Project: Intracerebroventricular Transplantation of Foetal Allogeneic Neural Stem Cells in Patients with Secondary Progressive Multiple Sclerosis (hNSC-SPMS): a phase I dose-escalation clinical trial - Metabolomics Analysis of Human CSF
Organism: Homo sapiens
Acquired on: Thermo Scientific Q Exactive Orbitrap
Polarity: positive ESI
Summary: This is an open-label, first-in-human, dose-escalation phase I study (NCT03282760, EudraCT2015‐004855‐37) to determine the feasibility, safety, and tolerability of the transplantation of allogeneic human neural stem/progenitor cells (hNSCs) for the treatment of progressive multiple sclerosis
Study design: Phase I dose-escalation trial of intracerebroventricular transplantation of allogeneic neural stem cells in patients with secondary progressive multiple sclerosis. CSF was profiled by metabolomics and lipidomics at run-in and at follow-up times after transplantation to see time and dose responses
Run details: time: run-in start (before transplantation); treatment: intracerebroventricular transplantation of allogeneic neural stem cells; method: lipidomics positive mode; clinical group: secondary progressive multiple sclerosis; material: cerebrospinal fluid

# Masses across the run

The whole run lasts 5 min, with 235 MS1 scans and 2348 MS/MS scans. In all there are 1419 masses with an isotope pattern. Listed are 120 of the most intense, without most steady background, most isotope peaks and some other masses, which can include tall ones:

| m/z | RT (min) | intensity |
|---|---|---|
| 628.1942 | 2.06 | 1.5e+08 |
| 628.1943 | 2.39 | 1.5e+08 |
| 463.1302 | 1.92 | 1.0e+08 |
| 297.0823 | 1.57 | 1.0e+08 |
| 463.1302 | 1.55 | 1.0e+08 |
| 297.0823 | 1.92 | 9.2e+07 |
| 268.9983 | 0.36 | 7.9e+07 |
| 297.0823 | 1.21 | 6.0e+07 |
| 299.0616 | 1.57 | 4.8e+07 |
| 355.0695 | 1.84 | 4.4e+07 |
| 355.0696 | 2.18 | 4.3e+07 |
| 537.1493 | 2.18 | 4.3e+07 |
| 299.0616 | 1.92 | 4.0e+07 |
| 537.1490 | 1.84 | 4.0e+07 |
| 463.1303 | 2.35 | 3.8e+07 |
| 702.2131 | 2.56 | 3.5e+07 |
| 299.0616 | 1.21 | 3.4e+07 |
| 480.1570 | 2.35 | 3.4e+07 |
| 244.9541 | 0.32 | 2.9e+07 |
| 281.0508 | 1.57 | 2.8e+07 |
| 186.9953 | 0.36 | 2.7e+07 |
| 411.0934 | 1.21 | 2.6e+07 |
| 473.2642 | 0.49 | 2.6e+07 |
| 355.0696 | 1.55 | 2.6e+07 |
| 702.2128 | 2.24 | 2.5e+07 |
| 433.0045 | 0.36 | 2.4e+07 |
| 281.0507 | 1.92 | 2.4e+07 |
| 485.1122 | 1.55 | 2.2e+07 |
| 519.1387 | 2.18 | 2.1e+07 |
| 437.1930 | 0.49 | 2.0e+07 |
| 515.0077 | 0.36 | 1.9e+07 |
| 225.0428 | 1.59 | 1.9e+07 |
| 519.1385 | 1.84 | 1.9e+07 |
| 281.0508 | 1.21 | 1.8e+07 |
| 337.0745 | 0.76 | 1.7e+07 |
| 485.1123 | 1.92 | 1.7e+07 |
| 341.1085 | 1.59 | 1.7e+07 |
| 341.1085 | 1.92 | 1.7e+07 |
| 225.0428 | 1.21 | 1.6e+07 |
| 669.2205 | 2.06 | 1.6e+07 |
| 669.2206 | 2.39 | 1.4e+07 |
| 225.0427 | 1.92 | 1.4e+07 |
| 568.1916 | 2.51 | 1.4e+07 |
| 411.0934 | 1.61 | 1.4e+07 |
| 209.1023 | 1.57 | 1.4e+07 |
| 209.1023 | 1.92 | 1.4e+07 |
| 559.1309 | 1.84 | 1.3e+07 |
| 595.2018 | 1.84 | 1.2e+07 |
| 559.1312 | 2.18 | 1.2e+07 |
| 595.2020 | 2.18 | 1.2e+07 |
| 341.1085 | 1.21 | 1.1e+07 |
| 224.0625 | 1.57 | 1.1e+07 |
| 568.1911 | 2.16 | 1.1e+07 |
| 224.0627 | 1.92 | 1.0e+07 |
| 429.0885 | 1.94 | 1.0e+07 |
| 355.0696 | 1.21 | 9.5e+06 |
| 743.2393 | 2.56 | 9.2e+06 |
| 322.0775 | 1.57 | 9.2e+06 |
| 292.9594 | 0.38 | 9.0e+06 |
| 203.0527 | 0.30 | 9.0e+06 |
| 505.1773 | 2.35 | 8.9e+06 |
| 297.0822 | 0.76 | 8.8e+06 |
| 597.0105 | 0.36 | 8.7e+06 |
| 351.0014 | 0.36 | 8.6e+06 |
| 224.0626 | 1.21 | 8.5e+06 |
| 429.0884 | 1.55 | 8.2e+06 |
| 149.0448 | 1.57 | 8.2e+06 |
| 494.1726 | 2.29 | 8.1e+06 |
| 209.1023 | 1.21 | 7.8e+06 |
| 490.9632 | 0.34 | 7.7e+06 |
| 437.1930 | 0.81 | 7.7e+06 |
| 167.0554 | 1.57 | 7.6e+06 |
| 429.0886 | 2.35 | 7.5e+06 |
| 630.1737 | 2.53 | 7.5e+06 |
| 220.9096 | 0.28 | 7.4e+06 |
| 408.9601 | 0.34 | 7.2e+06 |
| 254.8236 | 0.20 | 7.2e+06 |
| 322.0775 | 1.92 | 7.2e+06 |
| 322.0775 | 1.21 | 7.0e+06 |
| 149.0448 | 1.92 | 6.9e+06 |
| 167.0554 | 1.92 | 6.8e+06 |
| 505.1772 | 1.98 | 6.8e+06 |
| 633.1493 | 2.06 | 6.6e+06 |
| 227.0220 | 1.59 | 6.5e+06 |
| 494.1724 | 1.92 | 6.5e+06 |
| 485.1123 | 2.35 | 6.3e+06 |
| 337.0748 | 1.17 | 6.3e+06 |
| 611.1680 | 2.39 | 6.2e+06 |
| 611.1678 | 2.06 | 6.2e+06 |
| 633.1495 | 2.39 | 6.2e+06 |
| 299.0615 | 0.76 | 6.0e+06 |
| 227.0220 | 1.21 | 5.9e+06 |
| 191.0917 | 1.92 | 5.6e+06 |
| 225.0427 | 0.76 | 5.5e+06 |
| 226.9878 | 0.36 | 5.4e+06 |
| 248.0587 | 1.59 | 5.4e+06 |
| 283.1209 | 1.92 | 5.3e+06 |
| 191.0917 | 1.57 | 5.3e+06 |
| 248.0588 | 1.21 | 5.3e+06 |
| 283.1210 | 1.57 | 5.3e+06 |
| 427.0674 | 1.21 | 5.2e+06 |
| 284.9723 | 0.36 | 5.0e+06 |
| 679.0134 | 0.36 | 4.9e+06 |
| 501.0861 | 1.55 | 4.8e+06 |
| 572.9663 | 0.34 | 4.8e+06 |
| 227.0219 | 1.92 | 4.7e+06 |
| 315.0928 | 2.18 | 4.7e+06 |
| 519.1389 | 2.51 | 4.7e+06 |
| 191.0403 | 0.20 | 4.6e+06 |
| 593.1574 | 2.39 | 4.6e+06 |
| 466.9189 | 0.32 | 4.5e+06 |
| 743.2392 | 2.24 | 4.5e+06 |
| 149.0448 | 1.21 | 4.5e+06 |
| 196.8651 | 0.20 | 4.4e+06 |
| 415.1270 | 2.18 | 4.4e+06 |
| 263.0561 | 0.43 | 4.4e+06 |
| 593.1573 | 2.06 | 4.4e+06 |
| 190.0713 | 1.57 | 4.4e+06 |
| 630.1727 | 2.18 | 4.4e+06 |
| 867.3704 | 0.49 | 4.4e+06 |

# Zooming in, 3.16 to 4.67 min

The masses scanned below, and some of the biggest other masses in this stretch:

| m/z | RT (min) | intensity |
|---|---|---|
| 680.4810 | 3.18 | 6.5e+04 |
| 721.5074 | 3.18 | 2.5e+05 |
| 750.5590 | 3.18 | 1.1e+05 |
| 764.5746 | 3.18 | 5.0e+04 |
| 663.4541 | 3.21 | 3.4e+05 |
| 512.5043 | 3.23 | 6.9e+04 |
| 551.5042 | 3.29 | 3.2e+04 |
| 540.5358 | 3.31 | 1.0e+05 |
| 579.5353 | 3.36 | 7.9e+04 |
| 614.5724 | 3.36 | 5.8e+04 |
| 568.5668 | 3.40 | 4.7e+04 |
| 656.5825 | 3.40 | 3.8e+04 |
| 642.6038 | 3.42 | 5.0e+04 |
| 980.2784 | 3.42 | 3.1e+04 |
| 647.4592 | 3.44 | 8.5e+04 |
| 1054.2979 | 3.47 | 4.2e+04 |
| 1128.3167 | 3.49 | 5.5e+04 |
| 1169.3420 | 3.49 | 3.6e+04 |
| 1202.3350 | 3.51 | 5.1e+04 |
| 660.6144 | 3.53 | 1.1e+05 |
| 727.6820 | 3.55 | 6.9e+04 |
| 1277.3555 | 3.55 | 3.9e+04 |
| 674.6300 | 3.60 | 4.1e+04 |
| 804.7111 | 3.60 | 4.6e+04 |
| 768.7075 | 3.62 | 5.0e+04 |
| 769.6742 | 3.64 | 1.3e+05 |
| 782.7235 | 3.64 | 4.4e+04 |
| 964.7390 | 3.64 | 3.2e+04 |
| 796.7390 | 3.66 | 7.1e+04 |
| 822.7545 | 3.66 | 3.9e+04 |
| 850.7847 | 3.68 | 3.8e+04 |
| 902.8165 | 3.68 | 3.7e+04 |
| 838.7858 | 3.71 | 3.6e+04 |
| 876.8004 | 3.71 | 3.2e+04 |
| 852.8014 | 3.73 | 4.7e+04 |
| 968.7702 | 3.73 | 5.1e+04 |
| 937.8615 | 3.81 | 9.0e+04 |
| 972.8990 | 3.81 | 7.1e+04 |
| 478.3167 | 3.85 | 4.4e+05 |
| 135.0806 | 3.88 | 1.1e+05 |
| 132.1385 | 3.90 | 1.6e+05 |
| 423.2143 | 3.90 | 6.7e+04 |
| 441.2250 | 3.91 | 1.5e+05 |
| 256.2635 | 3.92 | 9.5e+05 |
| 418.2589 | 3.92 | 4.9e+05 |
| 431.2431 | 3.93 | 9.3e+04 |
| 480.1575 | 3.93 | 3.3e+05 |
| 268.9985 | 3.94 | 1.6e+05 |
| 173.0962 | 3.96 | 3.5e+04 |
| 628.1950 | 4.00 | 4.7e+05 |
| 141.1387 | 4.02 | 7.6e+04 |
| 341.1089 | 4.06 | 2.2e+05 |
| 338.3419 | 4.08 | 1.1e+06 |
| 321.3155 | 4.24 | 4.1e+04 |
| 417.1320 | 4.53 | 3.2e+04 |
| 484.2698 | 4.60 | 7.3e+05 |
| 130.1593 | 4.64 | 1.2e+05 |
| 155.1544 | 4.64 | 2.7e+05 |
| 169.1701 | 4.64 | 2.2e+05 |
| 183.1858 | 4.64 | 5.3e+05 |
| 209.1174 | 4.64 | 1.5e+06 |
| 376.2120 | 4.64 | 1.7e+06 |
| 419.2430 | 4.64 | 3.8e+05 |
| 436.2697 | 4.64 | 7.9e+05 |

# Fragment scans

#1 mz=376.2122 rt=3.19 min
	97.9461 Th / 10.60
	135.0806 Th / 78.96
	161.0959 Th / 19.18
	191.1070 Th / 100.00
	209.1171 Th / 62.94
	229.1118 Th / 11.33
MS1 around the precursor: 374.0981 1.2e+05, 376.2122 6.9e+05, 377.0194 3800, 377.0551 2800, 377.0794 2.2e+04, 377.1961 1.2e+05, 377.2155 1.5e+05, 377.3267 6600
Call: Likely Bisphenol A (2,3-dihydroxypropyl) glycidyl ether, CC(C)(c1ccc(OCC(O)CO)cc1)c1ccc(OCC2CO2)cc1 (C21H26O5, [M+NH4]+).
Structure candidates for C21H26O5 [M+NH4]+, most likely first: Bisphenol A (2,3-dihydroxypropyl) glycidyl ether, CC(C)(c1ccc(OCC(O)CO)cc1)c1ccc(OCC2CO2)cc1: 88%; none of these: 12%

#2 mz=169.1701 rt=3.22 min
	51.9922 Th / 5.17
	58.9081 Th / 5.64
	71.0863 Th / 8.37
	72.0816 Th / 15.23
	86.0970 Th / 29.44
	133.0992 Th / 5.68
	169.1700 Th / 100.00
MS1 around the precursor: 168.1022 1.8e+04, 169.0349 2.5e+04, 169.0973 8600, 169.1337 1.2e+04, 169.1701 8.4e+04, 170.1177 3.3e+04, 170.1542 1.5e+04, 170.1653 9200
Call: C10H21N2+; most likely C10H20N2 as [M+H]+. No structure assigned.
Structure candidates, most likely first: 4-Piperidinopiperidine, C1CCN(C2CCNCC2)CC1 as [M+H]+: 10%; 8-ethyl-8-aza-5-azoniaspiro[4.5]decane, CCN1CC[N+]2(CCCC2)CC1 as [M]+: 3%; none of these: 87%

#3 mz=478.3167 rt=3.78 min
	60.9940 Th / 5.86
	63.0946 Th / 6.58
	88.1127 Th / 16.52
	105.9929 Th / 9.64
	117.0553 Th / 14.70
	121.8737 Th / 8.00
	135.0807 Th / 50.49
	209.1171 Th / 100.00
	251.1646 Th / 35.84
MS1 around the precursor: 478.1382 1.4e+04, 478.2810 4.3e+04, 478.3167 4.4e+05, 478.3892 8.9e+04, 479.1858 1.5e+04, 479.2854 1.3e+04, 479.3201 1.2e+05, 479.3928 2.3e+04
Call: Tentatively CC(C)OCC(O)COc1ccc(C(C)(C)c2ccc(OCC(O)COC(C)C)cc2)cc1 or a related isomer (C27H40O6, [M+NH4]+). Likely class: Benzene and substituted derivatives.
Structure candidates for C27H40O6 [M+NH4]+, most likely first: CC(C)OCC(O)COc1ccc(C(C)(C)c2ccc(OCC(O)COC(C)C)cc2)cc1: 41%; none of these: 59%

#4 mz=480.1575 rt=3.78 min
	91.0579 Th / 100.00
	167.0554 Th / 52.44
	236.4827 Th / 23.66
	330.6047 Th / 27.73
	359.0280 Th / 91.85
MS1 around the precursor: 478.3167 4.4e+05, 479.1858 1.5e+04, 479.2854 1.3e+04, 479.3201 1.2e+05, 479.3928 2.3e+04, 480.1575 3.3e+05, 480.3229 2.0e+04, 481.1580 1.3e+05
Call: Likely siloxane background ion.

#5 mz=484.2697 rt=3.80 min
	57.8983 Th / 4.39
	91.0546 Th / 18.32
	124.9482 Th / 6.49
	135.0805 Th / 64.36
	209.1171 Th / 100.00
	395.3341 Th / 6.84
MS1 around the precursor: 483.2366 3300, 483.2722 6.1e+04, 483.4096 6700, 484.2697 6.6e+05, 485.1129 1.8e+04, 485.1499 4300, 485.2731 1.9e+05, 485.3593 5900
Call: C28H38NO6+; most likely C28H34O6 as [M+NH4]+. No structure assigned. Likely class: Benzene and substituted derivatives.
Structure candidates for C28H34O6 [M+NH4]+, most likely first: CC(C)(c1ccc(OCC(O)CO)cc1)c1ccc(OCC(O)COCc2ccccc2)cc1 (in silico): 22%; none of these: 78%

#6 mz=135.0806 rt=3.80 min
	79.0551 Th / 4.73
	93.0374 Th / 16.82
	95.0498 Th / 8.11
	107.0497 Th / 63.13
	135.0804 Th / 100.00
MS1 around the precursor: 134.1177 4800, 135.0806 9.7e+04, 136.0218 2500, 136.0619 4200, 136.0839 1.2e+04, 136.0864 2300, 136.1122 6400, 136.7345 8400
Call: Ion formula C9H11O+; adduct and structure open. May be an in-source fragment.

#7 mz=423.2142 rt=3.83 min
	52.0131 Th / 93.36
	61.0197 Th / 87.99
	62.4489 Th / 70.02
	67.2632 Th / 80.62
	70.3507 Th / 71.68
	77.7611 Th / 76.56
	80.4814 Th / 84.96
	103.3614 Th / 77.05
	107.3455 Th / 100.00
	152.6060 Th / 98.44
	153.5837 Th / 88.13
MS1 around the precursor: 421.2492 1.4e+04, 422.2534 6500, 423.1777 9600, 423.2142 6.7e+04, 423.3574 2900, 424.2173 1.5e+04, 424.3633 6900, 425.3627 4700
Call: Ion formula C24H32NaO5+; adduct and structure open. This ion alone may not settle the call. Some main peaks are unassigned, so the spectrum may be mixed.

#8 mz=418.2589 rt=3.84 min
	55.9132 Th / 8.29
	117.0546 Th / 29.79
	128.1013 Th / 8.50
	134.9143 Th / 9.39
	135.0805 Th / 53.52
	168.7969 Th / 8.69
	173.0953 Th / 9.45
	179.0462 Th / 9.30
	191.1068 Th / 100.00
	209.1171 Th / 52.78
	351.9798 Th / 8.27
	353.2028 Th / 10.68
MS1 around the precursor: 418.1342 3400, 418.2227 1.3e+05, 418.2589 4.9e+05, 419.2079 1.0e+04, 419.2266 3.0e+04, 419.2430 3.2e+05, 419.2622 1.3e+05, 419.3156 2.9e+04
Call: C24H36NO5+; most likely C24H32O5 as [M+NH4]+. No structure assigned. Likely class: Benzene and substituted derivatives.
Structure candidates for C24H32O5 [M+NH4]+, most likely first: CCCOCC(O)COc1ccc(C(C)(C)c2ccc(OCC3CO3)cc2)cc1: 27%; CC(C)OCC(O)COc1ccc(C(C)(C)c2ccc(OCC3CO3)cc2)cc1 (in silico): 16%; none of these: 57%

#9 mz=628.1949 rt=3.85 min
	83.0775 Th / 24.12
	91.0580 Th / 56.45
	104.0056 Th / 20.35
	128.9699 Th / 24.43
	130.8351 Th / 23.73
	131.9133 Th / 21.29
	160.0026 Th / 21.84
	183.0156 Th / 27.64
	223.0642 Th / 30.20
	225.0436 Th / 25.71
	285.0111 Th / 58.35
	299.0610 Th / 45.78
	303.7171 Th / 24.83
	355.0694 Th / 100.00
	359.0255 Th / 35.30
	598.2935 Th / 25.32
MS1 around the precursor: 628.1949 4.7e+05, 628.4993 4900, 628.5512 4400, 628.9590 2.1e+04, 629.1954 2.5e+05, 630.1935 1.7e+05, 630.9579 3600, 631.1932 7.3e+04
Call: Likely siloxane background ion.

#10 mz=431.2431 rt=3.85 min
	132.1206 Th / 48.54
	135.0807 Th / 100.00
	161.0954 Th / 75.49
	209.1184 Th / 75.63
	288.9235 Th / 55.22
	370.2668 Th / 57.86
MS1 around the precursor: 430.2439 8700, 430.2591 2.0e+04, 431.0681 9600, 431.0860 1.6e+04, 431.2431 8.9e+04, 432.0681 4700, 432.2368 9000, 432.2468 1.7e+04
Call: Ion formula C25H35O6+; adduct and structure open. A better scan would help confirm this.

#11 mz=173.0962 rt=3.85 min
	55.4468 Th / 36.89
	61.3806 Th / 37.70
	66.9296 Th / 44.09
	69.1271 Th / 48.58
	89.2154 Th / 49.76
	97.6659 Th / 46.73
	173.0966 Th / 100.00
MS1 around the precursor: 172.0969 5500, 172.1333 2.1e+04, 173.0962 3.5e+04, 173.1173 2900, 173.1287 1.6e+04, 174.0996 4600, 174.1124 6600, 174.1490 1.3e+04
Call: Tentative composition C12H13O+. A better scan would help confirm this. Some main peaks are unassigned, so the spectrum may be mixed.

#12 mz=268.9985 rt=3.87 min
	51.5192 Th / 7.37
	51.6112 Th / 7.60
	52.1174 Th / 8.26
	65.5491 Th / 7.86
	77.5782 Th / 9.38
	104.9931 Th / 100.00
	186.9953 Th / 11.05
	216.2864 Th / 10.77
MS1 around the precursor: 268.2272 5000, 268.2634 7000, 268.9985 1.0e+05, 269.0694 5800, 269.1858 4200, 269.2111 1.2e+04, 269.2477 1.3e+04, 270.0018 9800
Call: Probably not a sample metabolite as such: salt cluster ion, C6H9O6Na4+.

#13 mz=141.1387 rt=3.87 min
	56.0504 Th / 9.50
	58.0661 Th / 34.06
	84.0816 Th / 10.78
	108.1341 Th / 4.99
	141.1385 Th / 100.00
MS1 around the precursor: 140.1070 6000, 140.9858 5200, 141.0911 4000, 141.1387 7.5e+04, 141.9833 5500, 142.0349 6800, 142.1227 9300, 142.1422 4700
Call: Ion formula C8H17N2+; adduct and structure open.

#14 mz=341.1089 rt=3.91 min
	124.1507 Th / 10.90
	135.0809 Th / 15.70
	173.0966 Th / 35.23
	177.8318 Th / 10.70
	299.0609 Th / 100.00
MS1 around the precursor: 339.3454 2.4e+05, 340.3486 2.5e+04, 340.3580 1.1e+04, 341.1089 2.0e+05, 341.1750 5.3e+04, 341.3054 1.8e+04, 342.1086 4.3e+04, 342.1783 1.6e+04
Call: Likely siloxane background ion.

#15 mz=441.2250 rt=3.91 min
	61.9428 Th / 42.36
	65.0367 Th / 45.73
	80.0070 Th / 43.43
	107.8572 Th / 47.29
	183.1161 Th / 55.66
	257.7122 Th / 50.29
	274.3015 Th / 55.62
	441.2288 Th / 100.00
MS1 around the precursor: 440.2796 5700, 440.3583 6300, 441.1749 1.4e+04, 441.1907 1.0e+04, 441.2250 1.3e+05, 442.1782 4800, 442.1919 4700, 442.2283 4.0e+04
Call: Ion formula C24H34NaO6+; adduct and structure open. This ion alone may not settle the call. Some main peaks are unassigned, so the spectrum may be mixed.

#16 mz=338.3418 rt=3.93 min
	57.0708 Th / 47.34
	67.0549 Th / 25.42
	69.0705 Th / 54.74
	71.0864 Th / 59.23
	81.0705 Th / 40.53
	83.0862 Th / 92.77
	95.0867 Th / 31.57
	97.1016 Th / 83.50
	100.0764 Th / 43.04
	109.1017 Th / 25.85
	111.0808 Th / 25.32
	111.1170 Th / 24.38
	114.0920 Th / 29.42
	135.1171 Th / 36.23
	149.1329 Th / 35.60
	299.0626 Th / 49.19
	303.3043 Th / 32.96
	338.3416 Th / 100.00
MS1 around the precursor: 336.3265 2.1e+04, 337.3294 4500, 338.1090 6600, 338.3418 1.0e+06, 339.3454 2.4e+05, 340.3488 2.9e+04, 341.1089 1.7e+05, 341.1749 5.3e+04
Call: [M+H]+ of FA 22:1 amide, C22H43NO.

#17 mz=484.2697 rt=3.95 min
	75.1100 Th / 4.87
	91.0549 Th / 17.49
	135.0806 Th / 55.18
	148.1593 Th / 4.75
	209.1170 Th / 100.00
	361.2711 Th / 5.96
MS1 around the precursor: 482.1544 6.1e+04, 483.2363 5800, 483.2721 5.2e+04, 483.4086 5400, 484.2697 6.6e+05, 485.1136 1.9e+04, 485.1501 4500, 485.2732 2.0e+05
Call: C28H38NO6+; most likely C28H34O6 as [M+NH4]+. No structure assigned. Likely class: Benzene and substituted derivatives.
Structure candidates for C28H34O6 [M+NH4]+, most likely first: CC(C)(c1ccc(OCC(O)CO)cc1)c1ccc(OCC(O)COCc2ccccc2)cc1 (in silico): 22%; none of these: 78%

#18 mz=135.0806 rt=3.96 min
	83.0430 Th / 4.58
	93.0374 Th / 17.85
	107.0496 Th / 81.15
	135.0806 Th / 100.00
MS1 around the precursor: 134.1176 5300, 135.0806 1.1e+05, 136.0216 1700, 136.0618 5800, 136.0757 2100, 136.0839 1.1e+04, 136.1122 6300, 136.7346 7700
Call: Ion formula C9H11O+; adduct and structure open. May be an in-source fragment.

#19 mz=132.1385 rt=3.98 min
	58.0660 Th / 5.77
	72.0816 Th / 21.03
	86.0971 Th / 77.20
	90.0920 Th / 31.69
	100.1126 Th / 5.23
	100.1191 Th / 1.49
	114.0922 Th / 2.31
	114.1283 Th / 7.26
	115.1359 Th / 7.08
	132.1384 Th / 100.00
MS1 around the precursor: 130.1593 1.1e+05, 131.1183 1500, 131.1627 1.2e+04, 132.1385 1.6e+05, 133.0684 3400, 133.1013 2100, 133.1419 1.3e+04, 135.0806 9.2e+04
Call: Ion formula C7H18NO+; adduct and structure open. Likely class: Organonitrogen compounds.

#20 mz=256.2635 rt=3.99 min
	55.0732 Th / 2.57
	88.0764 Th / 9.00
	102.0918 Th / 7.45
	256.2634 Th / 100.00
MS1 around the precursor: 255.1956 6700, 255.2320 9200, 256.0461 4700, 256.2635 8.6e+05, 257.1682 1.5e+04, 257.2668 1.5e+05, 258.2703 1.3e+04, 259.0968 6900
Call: Ion formula C16H34NO+; adduct and structure open.
Structure candidates for C16H33NO [M+H]+, most likely first: N-tetradecylacetamide, CCCCCCCCCCCCCCNC(C)=O: 26%; Palmitamide, CCCCCCCCCCCCCCCC(N)=O: 10%; N-(12-methyltridecyl)acetamide, CC(=O)NCCCCCCCCCCCC(C)C: 6%; N-methylpentadecanamide, CCCCCCCCCCCCCCC(=O)NC: 4%; none of these: 54%

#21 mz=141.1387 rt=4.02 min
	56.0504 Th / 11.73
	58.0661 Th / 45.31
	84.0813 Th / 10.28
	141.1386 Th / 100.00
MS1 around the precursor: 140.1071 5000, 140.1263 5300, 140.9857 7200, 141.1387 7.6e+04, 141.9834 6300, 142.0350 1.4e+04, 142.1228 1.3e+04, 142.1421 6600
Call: Ion formula C8H17N2+; adduct and structure open.

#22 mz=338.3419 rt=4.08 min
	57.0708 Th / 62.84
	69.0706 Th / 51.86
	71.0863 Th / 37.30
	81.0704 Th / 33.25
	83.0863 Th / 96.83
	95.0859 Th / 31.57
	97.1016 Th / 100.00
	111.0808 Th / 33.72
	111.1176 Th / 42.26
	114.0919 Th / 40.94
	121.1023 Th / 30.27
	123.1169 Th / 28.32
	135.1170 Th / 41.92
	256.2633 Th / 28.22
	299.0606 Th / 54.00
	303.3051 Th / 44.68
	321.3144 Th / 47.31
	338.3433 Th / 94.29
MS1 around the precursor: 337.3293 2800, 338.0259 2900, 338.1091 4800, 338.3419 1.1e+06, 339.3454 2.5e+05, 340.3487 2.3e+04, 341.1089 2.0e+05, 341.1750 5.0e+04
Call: [M+H]+ of FA 22:1 amide, C22H43NO.

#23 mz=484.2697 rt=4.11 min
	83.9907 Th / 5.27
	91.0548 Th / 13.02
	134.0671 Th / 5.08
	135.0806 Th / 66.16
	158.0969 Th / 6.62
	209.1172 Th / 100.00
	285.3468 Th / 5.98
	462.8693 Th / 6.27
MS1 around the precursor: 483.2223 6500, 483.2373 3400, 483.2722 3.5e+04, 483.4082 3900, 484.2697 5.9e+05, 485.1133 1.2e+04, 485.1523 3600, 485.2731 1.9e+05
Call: C28H38NO6+; most likely C28H34O6 as [M+NH4]+. No structure assigned. Likely class: Benzene and substituted derivatives.
Structure candidates for C28H34O6 [M+NH4]+, most likely first: CC(C)(c1ccc(OCC(O)CO)cc1)c1ccc(OCC(O)COCc2ccccc2)cc1 (in silico): 22%; none of these: 78%

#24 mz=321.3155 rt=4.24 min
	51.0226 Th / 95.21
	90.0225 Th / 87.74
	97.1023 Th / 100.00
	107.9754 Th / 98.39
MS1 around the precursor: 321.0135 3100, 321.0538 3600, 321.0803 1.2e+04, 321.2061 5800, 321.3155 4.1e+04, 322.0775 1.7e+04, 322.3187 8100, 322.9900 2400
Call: Ion formula C22H41O+; adduct and structure open. This ion alone may not settle the call.

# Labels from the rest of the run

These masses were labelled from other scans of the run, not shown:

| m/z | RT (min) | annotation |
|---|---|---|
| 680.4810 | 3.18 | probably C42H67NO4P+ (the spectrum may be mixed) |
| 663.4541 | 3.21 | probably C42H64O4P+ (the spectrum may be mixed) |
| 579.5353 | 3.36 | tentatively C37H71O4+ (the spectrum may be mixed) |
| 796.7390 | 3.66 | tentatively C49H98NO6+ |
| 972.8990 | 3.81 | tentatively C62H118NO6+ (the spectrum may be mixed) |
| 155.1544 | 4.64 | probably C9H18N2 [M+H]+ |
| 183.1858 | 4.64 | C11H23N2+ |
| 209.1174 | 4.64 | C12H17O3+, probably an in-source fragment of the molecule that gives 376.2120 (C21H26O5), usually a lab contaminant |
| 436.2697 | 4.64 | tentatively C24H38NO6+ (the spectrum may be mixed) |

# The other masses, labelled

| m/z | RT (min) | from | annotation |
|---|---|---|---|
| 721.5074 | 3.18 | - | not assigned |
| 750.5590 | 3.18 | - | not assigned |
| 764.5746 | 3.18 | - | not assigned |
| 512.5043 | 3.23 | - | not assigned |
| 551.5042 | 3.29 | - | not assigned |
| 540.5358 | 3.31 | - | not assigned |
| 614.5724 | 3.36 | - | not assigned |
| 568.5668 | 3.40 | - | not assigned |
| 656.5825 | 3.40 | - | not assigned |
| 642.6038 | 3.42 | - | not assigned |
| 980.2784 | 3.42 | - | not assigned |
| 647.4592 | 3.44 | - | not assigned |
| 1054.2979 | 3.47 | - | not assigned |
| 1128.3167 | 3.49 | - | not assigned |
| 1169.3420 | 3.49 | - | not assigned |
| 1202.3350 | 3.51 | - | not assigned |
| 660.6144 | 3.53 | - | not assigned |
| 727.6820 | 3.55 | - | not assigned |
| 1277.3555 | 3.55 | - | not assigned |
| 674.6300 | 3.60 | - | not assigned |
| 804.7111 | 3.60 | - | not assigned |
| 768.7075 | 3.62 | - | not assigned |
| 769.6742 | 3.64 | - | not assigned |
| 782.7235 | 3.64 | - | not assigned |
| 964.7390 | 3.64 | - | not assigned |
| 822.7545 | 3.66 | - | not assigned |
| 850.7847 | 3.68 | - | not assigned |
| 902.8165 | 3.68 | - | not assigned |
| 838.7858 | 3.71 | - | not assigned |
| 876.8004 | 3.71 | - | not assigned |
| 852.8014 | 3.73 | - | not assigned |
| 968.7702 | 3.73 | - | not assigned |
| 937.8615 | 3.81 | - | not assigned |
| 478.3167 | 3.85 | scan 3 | tentatively CC(C)OCC(O)COc1ccc(C(C)(C)c2ccc(OCC(O)COC(C)C)cc2)cc1 or an isomer, C27H40O6 [M+NH4]+, usually a lab contaminant |
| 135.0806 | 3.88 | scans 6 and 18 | C9H11O+ |
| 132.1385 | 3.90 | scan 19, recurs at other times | C7H18NO+ (perhaps background, or a peak's tail) |
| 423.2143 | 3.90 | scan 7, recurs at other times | probably C24H32NaO5+ (the spectrum may be mixed) (perhaps background, or a peak's tail) |
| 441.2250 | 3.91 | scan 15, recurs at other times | probably C24H34NaO6+ (the spectrum may be mixed) (perhaps background, or a peak's tail) |
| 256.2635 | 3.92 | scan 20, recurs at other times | C16H34NO+ (perhaps background, or a peak's tail) |
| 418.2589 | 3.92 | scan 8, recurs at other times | probably C24H32O5 [M+NH4]+ (perhaps background, or a peak's tail) |
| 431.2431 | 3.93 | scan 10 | probably C25H35O6+ |
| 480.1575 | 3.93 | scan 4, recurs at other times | probably a siloxane background ion (perhaps background, or a peak's tail) |
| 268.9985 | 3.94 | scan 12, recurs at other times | probably a salt cluster ion (perhaps background, or a peak's tail) |
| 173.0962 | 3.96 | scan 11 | tentatively C12H13O+ (the spectrum may be mixed) |
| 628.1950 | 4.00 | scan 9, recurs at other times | probably a siloxane background ion (perhaps background, or a peak's tail) |
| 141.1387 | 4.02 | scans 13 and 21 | C8H17N2+ |
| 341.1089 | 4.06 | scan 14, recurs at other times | probably a siloxane background ion (perhaps background, or a peak's tail) |
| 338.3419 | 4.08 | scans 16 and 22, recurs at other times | FA 22:1 amide, C22H43NO [M+H]+, usually a lab contaminant (perhaps background, or a peak's tail) |
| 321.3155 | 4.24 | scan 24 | probably C22H41O+ |
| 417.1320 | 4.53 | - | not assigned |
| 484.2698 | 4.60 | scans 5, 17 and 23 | probably C28H34O6 [M+NH4]+ |
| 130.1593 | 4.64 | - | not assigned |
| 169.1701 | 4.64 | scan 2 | probably C10H20N2 [M+H]+ |
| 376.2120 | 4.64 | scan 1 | likely Bisphenol A (2,3-dihydroxypropyl) glycidyl ether, C21H26O5 [M+NH4]+, usually a lab contaminant |
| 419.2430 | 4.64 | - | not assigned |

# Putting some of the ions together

- At 4.64 min, 2 masses probably come from one molecule, likely Bisphenol A (2,3-dihydroxypropyl) glycidyl ether (C21H26O5), usually a lab contaminant: 376.2120 [M+NH4]+ and 209.1174 fragment.